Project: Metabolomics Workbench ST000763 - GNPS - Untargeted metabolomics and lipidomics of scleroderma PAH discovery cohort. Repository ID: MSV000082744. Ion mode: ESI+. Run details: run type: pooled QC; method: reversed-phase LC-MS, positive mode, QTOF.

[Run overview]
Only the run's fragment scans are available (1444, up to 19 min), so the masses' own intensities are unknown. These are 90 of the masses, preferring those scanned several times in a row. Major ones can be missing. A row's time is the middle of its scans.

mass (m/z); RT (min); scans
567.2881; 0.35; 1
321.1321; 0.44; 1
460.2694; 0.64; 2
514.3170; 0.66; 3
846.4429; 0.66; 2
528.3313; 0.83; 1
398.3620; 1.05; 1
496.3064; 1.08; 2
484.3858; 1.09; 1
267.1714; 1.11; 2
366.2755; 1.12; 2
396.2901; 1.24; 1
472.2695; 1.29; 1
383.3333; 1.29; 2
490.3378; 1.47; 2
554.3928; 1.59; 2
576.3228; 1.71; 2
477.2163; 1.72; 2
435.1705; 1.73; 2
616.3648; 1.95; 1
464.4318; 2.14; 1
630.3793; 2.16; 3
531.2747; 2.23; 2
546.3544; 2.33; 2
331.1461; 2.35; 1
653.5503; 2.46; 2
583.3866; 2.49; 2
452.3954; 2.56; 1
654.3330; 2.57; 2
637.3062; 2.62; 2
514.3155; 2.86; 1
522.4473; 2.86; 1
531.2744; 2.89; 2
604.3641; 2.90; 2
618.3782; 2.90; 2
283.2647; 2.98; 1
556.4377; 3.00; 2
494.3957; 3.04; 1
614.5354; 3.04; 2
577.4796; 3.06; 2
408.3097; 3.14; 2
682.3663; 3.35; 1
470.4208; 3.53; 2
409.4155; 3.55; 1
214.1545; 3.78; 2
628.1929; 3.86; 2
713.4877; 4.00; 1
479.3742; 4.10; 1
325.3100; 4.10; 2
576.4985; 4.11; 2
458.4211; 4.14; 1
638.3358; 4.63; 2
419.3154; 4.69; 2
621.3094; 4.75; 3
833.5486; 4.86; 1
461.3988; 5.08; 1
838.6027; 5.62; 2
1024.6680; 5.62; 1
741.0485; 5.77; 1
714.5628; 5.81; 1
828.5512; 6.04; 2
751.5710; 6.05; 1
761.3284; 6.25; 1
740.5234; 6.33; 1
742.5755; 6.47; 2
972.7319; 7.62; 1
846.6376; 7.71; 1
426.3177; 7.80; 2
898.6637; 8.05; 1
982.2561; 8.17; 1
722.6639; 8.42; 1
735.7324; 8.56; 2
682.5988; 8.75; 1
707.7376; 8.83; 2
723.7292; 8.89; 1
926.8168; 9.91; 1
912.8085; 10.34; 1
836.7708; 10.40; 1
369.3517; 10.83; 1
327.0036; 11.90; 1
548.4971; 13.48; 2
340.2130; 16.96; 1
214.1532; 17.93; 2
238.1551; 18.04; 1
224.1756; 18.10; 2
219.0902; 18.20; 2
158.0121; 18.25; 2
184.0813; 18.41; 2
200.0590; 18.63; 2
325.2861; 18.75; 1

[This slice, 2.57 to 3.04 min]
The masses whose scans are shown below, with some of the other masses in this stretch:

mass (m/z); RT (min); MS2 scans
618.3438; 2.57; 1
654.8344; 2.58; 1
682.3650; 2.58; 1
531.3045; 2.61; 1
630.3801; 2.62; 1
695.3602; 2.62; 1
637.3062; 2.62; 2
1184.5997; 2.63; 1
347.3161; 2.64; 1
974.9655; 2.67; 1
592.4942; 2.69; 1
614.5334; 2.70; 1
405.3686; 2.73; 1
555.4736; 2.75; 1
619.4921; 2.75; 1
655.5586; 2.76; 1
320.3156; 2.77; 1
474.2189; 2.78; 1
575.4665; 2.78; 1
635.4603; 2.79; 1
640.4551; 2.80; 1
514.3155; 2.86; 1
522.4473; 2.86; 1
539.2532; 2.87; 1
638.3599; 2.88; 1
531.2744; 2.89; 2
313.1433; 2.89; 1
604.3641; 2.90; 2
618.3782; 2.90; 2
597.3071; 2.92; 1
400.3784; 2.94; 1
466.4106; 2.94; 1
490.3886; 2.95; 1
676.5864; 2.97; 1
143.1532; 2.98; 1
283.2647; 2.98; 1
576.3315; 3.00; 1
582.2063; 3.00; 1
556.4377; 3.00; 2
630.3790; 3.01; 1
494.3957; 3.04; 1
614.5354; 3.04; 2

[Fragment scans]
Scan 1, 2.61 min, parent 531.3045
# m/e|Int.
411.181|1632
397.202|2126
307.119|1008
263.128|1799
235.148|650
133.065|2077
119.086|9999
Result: Ranked ion formulas (unconfirmed): C29H43N2O7+, score 0.11. Small ions: 119.086 C9H11+.

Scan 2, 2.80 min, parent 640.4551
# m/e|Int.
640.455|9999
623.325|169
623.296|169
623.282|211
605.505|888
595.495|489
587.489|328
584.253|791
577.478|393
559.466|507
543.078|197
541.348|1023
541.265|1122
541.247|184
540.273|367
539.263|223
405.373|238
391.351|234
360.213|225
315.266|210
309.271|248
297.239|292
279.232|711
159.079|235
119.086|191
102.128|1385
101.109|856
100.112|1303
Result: Small ions: 119.086 C9H11+, 102.128 C6H16N+, 100.112 C6H14N+.

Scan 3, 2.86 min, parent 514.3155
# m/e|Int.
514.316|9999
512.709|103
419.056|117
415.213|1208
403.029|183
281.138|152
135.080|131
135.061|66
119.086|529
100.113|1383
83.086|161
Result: Ranked ion formulas (unconfirmed): C30H44NO6+, score 0.47. Small ions: 119.086 C9H11+, 100.113 C6H14N+, 83.086 C6H11+.

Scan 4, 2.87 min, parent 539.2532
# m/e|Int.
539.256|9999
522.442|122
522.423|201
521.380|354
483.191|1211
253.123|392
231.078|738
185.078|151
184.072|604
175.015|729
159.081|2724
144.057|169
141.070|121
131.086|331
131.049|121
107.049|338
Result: Precursor loses C4H8 to 483.191. Small ions: 131.086 C10H11+.

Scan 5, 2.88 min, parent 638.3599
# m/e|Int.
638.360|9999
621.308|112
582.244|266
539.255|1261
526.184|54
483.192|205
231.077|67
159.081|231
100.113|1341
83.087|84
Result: Ranked ion formulas (unconfirmed): C37H53NO6P+, score 0.08. Small ions: 100.113 C6H14N+.

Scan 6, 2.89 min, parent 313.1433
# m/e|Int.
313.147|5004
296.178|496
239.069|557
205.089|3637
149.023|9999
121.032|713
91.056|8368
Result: Composition C19H21O4+; not identified further. A better scan would help confirm this.

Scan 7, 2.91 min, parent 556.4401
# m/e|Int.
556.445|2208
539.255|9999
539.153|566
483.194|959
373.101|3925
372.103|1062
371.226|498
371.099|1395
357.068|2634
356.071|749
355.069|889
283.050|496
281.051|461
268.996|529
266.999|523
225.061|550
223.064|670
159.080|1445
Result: Best ion formula, uncertain: C28H62NO9+. Some main peaks are unassigned, so the spectrum may be mixed.

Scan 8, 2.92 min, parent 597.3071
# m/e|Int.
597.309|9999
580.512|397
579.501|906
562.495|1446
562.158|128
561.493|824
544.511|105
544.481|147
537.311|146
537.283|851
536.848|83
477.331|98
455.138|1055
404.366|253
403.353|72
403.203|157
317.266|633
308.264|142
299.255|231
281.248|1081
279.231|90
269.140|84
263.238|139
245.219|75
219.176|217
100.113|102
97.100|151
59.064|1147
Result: Small ions: 100.113 C6H14N+, 97.100 C7H13+.

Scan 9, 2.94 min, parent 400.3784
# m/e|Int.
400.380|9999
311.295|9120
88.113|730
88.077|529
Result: Best ion formula, uncertain: C24H50NO3+.
Assigned peaks: 88.077 = C4H10NO+ | 88.113 = C5H14N+ | 311.295 = C20H39O2+ (loss of C4H11NO) | 400.380 = C24H50NO3+ precursor
Candidates for C24H50NO3 [M]+, with the chance of each: 2-hydroxyethyl-dimethyl-(2-octadecanoyloxyethyl)azanium, CCCCCCCCCCCCCCCCCC(=O)OCC[N+](C)(C)CCO (14%) | none of these (86%)

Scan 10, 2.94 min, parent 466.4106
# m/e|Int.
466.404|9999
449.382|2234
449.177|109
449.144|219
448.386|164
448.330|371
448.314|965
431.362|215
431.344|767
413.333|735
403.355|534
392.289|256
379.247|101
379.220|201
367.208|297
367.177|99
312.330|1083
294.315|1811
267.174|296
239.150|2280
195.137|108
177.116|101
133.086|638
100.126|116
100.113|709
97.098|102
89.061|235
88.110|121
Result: Precursor loses NH3 to 449.382. Small ions: 100.113 C6H14N+, 89.061 C4H9O2+.

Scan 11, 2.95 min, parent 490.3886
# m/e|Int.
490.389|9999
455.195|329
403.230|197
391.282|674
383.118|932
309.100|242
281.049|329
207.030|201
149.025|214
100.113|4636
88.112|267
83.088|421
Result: Best ion formula, uncertain: C30H52NO4+. A better scan would help confirm this.
Assigned peaks: 88.112 = C5H14N+ | 100.113 = C6H14N+ | 391.282 = C24H39O4+ (loss of C6H13N) | 490.389 = C30H52NO4+ precursor

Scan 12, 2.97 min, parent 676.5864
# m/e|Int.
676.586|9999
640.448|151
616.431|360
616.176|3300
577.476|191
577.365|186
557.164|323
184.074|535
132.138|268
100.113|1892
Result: Small ions: 132.138 C7H18NO+, 100.113 C6H14N+.

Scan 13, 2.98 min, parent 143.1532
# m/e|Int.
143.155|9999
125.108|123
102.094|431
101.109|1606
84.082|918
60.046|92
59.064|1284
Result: No annotation.

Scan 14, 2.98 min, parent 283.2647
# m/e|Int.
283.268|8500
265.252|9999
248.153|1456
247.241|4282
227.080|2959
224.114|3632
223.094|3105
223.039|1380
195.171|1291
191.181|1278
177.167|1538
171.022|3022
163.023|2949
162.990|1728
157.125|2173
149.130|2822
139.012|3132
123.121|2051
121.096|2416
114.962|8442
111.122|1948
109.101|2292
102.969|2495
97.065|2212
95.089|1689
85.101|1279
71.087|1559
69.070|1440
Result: Small ions: 85.101 C6H13+, 69.070 C5H9+.

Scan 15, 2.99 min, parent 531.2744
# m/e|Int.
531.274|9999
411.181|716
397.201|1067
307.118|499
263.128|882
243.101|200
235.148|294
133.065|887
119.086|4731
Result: Ranked ion formulas (unconfirmed): C33H39O6+, score 0.22. Small ions: 119.086 C9H11+.

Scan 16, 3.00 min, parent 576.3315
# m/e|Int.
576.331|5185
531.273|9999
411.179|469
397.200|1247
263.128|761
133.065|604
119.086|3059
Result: Ranked ion formulas (unconfirmed): C35H46NO6+, score 0.18; C28H51NO9P+, score 0.17. Precursor loses C2H7N to 531.273. Small ions: 119.086 C9H11+.

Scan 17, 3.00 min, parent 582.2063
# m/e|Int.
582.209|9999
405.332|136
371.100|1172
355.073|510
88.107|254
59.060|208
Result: Reads as siloxane background ion. A better scan would help confirm this.

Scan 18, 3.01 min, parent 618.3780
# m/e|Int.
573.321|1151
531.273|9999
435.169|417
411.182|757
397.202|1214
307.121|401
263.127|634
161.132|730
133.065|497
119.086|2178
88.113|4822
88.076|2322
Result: Ranked ion formulas (unconfirmed): C38H52NO6+, score 0.25. Precursor loses C2H7N to 573.321. Small ions: 119.086 C9H11+, 88.113 C5H14N+, 88.076 C4H10NO+.

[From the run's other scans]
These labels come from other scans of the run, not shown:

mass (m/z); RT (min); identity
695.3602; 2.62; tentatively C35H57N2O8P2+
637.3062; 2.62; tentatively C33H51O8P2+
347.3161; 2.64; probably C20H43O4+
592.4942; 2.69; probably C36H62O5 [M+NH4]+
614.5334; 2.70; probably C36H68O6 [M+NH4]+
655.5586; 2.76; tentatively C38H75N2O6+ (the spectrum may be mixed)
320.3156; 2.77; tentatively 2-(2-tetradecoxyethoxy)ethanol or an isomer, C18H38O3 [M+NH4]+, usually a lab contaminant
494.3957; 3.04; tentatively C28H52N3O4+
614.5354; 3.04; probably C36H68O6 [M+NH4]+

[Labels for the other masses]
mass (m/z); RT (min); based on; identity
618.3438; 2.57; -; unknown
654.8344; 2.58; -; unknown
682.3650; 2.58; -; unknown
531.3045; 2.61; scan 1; unknown
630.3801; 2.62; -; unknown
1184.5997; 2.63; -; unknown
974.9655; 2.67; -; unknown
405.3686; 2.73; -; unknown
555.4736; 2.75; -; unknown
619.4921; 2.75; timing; probably [M+Na]+ of the molecule that gives 614.5334 (C36H68O6)
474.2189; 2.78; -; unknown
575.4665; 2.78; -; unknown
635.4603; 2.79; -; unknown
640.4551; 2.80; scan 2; unknown
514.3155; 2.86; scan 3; unknown
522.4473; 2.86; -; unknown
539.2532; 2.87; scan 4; unknown
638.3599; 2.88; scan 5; unknown
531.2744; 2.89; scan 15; unknown
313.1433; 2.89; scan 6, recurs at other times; probably C19H21O4+ (perhaps background, or a peak's tail)
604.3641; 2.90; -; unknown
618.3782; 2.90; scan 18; unknown
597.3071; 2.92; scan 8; unknown
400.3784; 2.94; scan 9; tentatively C24H50NO3+
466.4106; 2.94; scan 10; unknown
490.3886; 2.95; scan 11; tentatively C30H52NO4+
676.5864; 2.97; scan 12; unknown
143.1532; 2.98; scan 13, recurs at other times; unknown (perhaps background, or a peak's tail)
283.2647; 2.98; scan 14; unknown
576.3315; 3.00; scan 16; unknown
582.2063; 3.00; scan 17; probably a siloxane background ion
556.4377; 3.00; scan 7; tentatively C28H62NO9+ (the spectrum may be mixed)
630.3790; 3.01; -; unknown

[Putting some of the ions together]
- At 2.70 min, 2 masses probably come from one molecule, C36H68O6: 614.5334 [M+NH4]+ and 619.4921 [M+Na]+.